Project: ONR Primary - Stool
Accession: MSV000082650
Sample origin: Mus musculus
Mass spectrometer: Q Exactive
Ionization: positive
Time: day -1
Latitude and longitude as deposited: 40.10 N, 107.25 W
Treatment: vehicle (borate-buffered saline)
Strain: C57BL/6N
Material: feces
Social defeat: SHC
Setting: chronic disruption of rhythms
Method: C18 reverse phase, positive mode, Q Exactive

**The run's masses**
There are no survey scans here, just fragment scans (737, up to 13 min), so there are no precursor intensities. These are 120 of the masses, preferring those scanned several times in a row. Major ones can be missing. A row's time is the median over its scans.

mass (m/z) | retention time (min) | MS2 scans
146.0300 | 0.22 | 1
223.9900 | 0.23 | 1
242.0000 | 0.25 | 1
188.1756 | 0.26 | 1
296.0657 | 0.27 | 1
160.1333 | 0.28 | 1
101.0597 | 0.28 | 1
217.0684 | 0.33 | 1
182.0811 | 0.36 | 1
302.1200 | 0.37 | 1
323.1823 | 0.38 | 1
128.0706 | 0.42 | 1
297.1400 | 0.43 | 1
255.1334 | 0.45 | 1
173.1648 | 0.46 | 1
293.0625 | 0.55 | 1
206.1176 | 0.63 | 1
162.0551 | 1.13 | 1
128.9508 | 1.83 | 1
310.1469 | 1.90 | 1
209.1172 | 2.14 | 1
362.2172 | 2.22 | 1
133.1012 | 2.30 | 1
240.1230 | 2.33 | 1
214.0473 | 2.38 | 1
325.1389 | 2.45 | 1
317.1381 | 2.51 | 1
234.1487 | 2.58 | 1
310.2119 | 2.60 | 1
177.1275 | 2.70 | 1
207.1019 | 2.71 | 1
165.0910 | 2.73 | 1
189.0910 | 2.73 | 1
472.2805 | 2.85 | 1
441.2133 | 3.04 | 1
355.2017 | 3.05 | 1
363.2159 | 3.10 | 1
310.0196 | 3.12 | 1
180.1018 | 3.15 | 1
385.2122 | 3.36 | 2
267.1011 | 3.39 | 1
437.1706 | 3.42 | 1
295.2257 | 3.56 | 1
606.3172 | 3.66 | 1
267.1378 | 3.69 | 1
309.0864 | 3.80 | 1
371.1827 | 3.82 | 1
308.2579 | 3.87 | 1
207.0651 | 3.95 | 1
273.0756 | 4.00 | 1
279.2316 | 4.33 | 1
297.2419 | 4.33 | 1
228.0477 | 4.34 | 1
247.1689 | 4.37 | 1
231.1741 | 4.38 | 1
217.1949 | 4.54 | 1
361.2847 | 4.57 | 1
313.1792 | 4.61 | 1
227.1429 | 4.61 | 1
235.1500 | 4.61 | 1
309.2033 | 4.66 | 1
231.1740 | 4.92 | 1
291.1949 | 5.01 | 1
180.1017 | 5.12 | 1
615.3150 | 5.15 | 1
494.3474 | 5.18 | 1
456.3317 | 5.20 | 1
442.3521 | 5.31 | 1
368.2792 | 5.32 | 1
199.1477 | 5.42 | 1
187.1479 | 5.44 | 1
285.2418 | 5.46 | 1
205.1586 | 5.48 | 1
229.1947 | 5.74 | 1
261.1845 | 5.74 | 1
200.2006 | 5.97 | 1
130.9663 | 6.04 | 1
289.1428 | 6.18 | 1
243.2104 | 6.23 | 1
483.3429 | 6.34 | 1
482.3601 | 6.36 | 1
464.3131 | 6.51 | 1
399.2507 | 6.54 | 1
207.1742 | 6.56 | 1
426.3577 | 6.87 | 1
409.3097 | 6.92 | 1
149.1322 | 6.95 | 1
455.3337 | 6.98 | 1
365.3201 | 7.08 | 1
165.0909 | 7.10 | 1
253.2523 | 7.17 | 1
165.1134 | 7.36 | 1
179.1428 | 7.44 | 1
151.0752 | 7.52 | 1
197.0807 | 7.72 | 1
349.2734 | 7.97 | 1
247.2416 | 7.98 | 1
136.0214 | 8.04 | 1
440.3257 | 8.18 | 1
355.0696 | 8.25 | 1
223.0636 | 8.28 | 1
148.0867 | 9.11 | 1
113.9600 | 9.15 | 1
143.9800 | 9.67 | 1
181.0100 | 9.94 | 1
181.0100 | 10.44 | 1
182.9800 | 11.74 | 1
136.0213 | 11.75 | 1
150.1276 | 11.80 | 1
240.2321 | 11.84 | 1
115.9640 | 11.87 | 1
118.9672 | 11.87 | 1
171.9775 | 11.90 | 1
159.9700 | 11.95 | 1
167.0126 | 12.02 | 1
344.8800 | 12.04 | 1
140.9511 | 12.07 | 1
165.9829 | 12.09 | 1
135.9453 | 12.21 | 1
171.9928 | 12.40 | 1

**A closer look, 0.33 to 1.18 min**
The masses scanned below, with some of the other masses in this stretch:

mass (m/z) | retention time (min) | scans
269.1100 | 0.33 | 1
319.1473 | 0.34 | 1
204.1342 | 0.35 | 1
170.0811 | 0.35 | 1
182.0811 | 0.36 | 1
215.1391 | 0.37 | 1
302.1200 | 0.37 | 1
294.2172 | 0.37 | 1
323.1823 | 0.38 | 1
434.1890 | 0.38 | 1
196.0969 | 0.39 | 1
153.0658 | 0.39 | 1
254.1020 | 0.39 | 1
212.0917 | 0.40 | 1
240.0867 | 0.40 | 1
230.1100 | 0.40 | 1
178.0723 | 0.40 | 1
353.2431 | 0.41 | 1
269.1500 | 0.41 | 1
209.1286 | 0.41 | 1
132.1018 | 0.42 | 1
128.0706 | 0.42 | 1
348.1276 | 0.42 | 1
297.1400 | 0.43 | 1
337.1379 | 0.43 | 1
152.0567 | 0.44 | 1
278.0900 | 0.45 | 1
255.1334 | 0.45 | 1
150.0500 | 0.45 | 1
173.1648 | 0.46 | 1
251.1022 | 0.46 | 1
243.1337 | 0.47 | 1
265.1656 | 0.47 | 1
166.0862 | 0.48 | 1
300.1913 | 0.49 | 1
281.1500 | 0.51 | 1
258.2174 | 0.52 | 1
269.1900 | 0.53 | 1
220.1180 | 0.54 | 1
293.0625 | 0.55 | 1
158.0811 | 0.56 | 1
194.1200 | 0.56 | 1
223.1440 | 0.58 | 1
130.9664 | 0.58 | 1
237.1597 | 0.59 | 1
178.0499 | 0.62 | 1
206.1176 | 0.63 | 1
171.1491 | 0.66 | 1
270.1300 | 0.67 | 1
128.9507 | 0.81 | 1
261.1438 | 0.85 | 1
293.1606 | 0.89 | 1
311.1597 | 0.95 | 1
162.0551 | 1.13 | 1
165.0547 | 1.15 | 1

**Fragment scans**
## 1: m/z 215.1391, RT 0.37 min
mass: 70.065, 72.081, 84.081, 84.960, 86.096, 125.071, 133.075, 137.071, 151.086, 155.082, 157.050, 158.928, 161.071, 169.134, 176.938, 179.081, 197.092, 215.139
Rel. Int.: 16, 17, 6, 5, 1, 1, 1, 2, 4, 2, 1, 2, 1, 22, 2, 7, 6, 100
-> Ion C10H19N2O3+, likely [M+H]+ of C10H18N2O3; structure open. Likely class: Carboxylic acids and derivatives. This scan alone may not settle the call.
Peak assignments:
  215.139: precursor
  169.134: C9H17N2O+ (CH2O2 lost)
  155.082: C7H11N2O2+ (C3H8O lost)
  151.086: C8H11N2O+
  137.071: C7H9N2O+
  133.075: C8H9N2+
  125.071: C6H9N2O+ (C4H10O2 lost)
  86.096: C5H12N+
  84.081: C5H10N+
  72.081: C4H10N+
  70.065: C4H8N+
Possible structures for C10H18N2O3 [M+H]+ (probability):
  H-Pro-Val-OH, CC(C)C(NC(=O)C1CCCN1)C(=O)O: 0.39
  other: 0.61

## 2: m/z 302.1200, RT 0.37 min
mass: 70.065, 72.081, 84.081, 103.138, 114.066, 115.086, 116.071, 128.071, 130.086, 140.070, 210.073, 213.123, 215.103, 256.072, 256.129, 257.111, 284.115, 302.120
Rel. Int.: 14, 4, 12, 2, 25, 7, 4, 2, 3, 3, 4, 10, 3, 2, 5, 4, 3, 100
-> Ion formula probably C11H21NNaO7+. This ion alone may not settle the call.

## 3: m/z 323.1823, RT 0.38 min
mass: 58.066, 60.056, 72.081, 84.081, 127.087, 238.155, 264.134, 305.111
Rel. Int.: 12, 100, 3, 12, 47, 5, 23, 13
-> Ion formula probably C14H23N6O3+.
Peak assignments:
  264.134: C13H18N3O3+ (CH5N3 lost)
  238.155: C12H20N3O2+ (C2H3N3O lost)
  127.087: C6H11N2O+
  84.081: C5H10N+
  58.066: C3H8N+

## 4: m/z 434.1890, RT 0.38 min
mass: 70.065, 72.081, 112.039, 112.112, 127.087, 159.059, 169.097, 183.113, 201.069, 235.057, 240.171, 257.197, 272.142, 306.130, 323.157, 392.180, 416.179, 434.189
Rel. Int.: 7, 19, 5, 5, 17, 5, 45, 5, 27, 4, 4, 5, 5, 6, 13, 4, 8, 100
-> Ion C17H32N5O4S2+, likely [M+H]+ of C17H31N5O4S2; structure open. Likely class: Carboxylic acids and derivatives.
Peak assignments:
  434.189: precursor
  416.179: C17H30N5O3S2+ (H2O lost)
  323.157: C12H27N4O2S2+
  306.130: C12H24N3O2S2+
  272.142: C12H22N3O2S+
  257.197: C12H25N4O2+
  240.171: C12H22N3O2+
  183.113: C9H15N2O2+
  169.097: C8H13N2O2+
  159.059: C6H11N2OS+
  127.087: C6H11N2O+
  112.112: C7H14N+
  112.039: C5H6NO2+
  72.081: C4H10N+
  70.065: C4H8N+

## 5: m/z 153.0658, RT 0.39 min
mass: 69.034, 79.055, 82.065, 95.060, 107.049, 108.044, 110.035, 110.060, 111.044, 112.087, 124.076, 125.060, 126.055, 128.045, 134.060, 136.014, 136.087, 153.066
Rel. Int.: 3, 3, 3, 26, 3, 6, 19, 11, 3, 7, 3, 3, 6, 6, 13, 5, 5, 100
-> Tentatively N1-Methyl-2-pyridone-5-carboxamide, Cn1cc(C(N)=O)ccc1=O (C7H8N2O2, [M+H]+).

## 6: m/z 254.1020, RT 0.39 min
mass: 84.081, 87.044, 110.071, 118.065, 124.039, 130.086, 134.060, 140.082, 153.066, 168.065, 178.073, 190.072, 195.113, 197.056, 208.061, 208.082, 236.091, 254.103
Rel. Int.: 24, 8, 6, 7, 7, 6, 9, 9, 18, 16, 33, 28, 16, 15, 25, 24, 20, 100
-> Composition C12H16NO5+; not identified further. This scan alone may not settle the call.

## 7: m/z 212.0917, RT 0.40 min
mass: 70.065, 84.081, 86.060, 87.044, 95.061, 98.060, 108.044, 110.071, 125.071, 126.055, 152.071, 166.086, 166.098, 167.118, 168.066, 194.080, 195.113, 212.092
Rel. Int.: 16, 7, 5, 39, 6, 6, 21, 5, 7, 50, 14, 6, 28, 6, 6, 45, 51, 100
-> Ion C10H14NO4+, likely [M+H]+ of C10H13NO4; structure open.
Peak assignments:
  212.092: precursor
  168.066: C8H10NO3+ (C2H4O lost)
  166.086: C9H12NO2+ (CH2O2 lost)
  152.071: C8H10NO2+ (C2H4O2 lost)
  126.055: C6H8NO2+ (C4H6O2 lost)
  108.044: C6H6NO+
  98.060: C5H8NO+
  87.044: C4H7O2+
  86.060: C4H8NO+
  84.081: C5H10N+
  70.065: C4H8N+
Possible structures for C10H13NO4 [M+H]+ (probability):
  4-[2-formyl-5-(hydroxymethyl)pyrrol-1-yl]butanoic acid, O=Cc1ccc(CO)n1CCCC(=O)O: 0.14
  other: 0.86

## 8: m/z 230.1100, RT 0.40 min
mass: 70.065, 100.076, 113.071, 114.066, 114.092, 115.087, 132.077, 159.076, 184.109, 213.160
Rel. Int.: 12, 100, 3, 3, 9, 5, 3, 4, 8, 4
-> Low-mass fragments fit 100.076 C5H10NO+, 70.065 C4H8N+. No formula scored well. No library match.

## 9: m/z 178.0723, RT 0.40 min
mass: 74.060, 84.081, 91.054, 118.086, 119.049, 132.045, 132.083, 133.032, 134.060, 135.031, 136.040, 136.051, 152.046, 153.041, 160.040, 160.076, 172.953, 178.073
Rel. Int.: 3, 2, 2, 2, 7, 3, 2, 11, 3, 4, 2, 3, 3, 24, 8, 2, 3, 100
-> Composition C7H8N5O+; not identified further. This ion alone may not settle the call.

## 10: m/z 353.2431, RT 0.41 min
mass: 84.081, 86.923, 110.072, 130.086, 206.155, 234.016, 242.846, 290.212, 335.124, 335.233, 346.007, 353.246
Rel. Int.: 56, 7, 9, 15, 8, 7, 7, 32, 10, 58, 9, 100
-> Precursor loses H2O to 335.233. Ranked ion formulas (unconfirmed): C19H33N2O4+ 0.96. Top candidate: [M+H]+ of C19H32N2O4. If C19H33N2O4+: assigned product ions: 335.233 C19H31N2O3+, 290.212 C18H28NO2+, 130.086 C6H12NO2+, 84.081 C5H10N+. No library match.

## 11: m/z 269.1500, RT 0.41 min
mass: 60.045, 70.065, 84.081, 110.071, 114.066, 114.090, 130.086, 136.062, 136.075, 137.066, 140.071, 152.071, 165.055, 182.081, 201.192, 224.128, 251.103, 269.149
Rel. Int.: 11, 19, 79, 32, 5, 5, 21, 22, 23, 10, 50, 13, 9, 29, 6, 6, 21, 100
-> Low-mass fragments fit 152.071 C8H10NO2+, 140.071 C7H10NO2+, 136.075 C8H10NO+, 136.062 C5H6N5+, 130.086 C6H12NO2+, 110.071 C5H8N3+, 84.081 C5H10N+, 70.065 C4H8N+, 60.045 C2H6NO+. Often a marker: 136.075 (tyrosine immonium), 136.062 (protonated adenine), 110.071 (histidine immonium); isomers are possible. No formula scored well. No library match.

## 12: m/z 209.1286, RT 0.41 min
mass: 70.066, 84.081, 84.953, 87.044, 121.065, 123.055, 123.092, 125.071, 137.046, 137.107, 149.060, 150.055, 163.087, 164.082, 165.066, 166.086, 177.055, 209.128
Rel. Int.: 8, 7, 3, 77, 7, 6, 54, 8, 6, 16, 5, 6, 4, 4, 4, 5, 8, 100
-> Ion formula probably C11H17N2O2+.
Peak assignments:
  209.128: precursor
  166.086: C9H12NO2+ (C2H5N lost)
  165.066: C8H9N2O2+ (C3H8 lost)
  163.087: C9H11N2O+ (C2H6O lost)
  150.055: C8H8NO2+ (C3H9N lost)
  149.060: C9H9O2+ (C2H8N2 lost)
  137.107: C8H13N2+ (C3H4O2 lost)
  125.071: C6H9N2O+ (C5H8O lost)
  123.092: C7H11N2+ (C4H6O2 lost)
  123.055: C6H7N2O+ (C5H10O lost)
  121.065: C8H9O+ (C3H8N2O lost)
  87.044: C4H7O2+
  84.081: C5H10N+
  70.066: C4H8N+

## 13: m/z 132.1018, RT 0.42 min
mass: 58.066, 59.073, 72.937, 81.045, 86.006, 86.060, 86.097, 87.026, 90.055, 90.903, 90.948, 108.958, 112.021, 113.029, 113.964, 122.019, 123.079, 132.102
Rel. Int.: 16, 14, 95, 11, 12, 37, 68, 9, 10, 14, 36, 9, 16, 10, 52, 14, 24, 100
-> [M+H]+ of C6H13NO2; a weak lead is Leucine, CC(C)CC(N)C(=O)O or something close to it. Some main peaks are unassigned, so the spectrum may be mixed.

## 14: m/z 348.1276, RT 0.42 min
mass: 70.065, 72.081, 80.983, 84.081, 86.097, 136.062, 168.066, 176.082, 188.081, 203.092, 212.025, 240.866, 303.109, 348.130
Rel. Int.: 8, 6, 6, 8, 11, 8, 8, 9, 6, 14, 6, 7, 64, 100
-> Precursor loses C6H12O6 to 168.066. Low-mass fragments fit 168.066 C8H10NO3+, 86.097 C5H12N+, 84.081 C5H10N+, 72.081 C4H10N+, 70.065 C4H8N+. Often a marker: 86.097 (leucine or isoleucine immonium); isomers are possible. No formula scored well. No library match.

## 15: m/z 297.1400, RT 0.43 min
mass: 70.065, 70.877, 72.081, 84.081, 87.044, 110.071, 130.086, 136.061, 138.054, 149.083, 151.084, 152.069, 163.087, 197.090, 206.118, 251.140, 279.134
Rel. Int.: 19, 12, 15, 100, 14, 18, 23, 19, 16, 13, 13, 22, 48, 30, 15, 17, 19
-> Low-mass fragments fit 130.086 C6H12NO2+, 110.071 C5H8N3+, 87.044 C4H7O2+, 84.081 C5H10N+, 72.081 C4H10N+, 70.065 C4H8N+. Often a marker: 110.071 (histidine immonium), 84.081 (lysine or pipecolate immonium), 70.065 (proline immonium); isomers are possible. No formula scored well. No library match.

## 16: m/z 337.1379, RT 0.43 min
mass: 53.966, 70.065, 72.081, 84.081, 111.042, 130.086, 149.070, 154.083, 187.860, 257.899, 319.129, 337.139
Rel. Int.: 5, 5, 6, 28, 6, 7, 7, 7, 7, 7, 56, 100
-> Precursor loses H2O to 319.129. Low-mass fragments fit 84.081 C5H10N+, 72.081 C4H10N+, 70.065 C4H8N+. Often a marker: 84.081 (lysine or pipecolate immonium); isomers are possible. No formula scored well. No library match.

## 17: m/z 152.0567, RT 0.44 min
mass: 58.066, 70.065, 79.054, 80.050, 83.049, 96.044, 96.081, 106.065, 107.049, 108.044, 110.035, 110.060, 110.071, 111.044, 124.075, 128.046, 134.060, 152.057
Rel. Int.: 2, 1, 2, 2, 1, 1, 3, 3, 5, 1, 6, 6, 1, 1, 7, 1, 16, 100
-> Composition C5H6N5O+; not identified further.

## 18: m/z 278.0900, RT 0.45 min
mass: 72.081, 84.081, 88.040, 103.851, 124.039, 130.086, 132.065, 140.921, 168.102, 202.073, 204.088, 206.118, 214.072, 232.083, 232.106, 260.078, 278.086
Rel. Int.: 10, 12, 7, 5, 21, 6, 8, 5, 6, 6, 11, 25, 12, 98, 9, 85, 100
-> Low-mass fragments fit 132.065 C5H10NO3+, 130.086 C6H12NO2+, 124.039 C6H6NO2+, 88.040 C3H6NO2+, 84.081 C5H10N+, 72.081 C4H10N+. No formula scored well. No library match.

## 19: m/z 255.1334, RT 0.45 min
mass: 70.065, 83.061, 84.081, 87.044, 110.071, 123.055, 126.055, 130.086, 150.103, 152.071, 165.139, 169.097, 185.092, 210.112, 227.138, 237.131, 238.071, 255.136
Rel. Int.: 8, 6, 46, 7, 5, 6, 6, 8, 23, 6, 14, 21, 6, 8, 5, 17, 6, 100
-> Precursor loses CO to 227.138, CH3NO to 210.112. Low-mass fragments fit 169.097 C8H13N2O2+, 165.139 C10H17N2+, 152.071 C8H10NO2+, 150.103 C8H12N3+, 130.086 C6H12NO2+, 126.055 C6H8NO2+, 110.071 C5H8N3+, 87.044 C4H7O2+, 84.081 C5H10N+, 83.061 C4H7N2+, 70.065 C4H8N+. Often a marker: 84.081 (lysine or pipecolate immonium), 70.065 (proline immonium); isomers are possible. No formula scored well. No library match.

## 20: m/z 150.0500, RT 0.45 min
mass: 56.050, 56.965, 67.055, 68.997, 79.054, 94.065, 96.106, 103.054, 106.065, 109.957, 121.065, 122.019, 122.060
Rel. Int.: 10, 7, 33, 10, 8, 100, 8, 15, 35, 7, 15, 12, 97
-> Precursor loses C2H4 to 122.019. Low-mass fragments fit 103.054 C8H7+, 79.054 C6H7+. No formula scored well. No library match.

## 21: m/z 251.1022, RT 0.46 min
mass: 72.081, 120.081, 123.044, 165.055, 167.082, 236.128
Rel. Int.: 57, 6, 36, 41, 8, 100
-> Ion formula probably C12H15N2O4+. This ion alone may not settle the call.
Peak assignments:
  167.082: C8H11N2O2+ (C4H4O2 lost)
  165.055: C9H9O3+ (C3H6N2O lost)
  123.044: C7H7O2+
  120.081: C8H10N+
  72.081: C4H10N+

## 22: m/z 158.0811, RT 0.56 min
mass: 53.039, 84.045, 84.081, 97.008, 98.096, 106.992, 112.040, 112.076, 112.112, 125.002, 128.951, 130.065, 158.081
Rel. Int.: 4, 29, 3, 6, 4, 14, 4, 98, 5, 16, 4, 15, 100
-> Composition C7H12NO3+; not identified further. Likely class: Carboxylic acids and derivatives.
Peak assignments:
  158.081: precursor
  112.076: C6H10NO+ (CH2O2 lost)
  84.045: C4H6NO+ (C3H6O2 lost)
Possible structures (probability):
  2-(ethylamino)pentanedioic acid, CCNC(CCC(=O)O)C(=O)O as [M+H-H2O]+: 0.10
  1-ethyl-5-oxopyrrolidine-2-carboxylic acid, CCN1C(=O)CCC1C(=O)O as [M+H]+: 0.06
  other: 0.84

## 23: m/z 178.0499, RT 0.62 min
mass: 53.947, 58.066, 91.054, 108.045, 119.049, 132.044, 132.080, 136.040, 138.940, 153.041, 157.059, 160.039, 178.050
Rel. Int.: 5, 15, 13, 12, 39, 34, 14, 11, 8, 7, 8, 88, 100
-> Composition C9H8NO3+; not identified further.
Peak assignments:
  178.050: precursor
  160.039: C9H6NO2+ (H2O lost)
  136.040: C7H6NO2+ (C2H2O lost)
  132.044: C8H6NO+ (CH2O2 lost)
  119.049: C8H7O+ (CHNO2 lost)
  108.045: C6H6NO+ (C3H2O2 lost)
  91.054: C7H7+ (C2HNO3 lost)

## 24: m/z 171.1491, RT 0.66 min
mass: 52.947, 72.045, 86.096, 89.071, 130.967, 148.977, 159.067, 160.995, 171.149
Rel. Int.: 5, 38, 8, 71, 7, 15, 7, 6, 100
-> Ion C9H19N2O+, likely [M+H]+ of C9H18N2O; structure open.
Peak assignments:
  171.149: precursor
  89.071: C3H9N2O+ (C6H10 lost)
  86.096: C5H12N+ (C4H7NO lost)
  72.045: C3H6NO+ (C6H13N lost)
Possible structures for C9H18N2O [M+H]+ (probability):
  3-Cyclohexyl-1,1-dimethylurea, CN(C)C(=O)NC1CCCCC1: 0.26
  other: 0.74

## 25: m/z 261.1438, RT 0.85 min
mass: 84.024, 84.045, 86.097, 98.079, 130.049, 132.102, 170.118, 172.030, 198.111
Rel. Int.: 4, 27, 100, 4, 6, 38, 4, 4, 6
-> Level 2: gamma-Glutamylleucine | C11H20N2O5 | [M+H]+ | CC(C)CC(N=C(O)CCC(N)C(=O)O)C(=O)O Regioisomers cannot be ruled out by MS2.
Peak assignments:
  170.118: C9H16NO2+ (C2H5NO3 lost)
  132.102: C6H14NO2+
  130.049: C5H8NO3+
  86.097: C5H12N+
  84.045: C4H6NO+

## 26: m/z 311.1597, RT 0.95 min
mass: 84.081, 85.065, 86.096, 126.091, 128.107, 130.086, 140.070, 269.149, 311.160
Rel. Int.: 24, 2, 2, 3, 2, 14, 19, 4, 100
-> Ion C15H23N2O5+, likely [M+H]+ of C15H22N2O5; structure open.
Peak assignments:
  311.160: precursor
  269.149: C13H21N2O4+ (C2H2O lost)
  140.070: C7H10NO2+
  130.086: C6H12NO2+
  128.107: C7H14NO+
  126.091: C7H12NO+
  86.096: C5H12N+
  85.065: C5H9O+
  84.081: C5H10N+

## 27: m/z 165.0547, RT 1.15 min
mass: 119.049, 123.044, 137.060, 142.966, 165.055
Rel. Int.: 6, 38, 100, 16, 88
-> Composition C9H9O3+; not identified further.
Peak assignments:
  165.055: precursor
  137.060: C8H9O2+ (CO lost)
  123.044: C7H7O2+ (C2H2O lost)
  119.049: C8H7O+ (CH2O2 lost)

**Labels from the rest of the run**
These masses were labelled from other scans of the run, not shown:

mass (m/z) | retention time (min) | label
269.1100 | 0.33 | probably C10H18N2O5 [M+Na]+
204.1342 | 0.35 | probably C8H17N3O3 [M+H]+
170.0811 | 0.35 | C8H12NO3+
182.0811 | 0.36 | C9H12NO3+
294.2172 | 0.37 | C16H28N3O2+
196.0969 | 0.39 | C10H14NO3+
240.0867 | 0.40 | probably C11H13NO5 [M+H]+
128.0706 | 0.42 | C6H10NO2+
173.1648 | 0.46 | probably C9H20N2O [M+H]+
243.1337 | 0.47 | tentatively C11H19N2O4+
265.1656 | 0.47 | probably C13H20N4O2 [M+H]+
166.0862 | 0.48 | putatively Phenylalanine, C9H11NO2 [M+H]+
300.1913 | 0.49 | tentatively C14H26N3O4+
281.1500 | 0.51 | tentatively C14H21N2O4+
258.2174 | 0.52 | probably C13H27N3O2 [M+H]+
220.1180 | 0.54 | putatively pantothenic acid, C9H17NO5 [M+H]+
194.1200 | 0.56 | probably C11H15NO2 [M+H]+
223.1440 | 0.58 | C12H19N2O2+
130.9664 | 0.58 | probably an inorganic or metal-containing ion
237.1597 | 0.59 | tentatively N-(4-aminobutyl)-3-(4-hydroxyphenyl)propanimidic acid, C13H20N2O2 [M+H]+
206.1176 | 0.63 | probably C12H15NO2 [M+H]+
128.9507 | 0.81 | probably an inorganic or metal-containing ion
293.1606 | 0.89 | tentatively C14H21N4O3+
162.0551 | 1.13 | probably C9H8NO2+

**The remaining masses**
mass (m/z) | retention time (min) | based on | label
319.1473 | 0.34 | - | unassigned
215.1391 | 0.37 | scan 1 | probably C10H18N2O3 [M+H]+
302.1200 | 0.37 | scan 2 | tentatively C11H21NNaO7+
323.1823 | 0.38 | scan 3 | tentatively C14H23N6O3+
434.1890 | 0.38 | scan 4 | probably C17H31N5O4S2 [M+H]+
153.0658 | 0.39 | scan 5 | tentatively N1-Methyl-2-pyridone-5-carboxamide, C7H8N2O2 [M+H]+
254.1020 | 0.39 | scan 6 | probably C12H16NO5+
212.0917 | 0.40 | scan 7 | probably C10H13NO4 [M+H]+
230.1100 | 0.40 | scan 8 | unassigned
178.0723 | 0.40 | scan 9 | probably C7H8N5O+
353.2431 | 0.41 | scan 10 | unassigned
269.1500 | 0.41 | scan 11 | unassigned
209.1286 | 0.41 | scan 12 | tentatively C11H17N2O2+
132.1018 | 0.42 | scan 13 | tentatively Leucine or an isomer, C6H13NO2 [M+H]+ (the spectrum may be mixed)
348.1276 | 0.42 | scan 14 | unassigned
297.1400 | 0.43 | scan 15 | unassigned
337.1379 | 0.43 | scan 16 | unassigned
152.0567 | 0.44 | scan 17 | probably C5H6N5O+
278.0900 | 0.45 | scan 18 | unassigned
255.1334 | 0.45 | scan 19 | unassigned
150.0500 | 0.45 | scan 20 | unassigned
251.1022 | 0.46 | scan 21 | tentatively C12H15N2O4+
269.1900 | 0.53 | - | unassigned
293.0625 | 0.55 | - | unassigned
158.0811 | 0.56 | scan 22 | C7H12NO3+
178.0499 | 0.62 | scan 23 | C9H8NO3+
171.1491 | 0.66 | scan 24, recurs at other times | probably C9H18N2O [M+H]+ (perhaps background, or a peak's tail)
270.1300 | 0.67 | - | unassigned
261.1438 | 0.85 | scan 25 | putatively gamma-Glutamylleucine or an isomer, C11H20N2O5 [M+H]+
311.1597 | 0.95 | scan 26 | probably C15H22N2O5 [M+H]+
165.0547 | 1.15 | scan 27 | C9H9O3+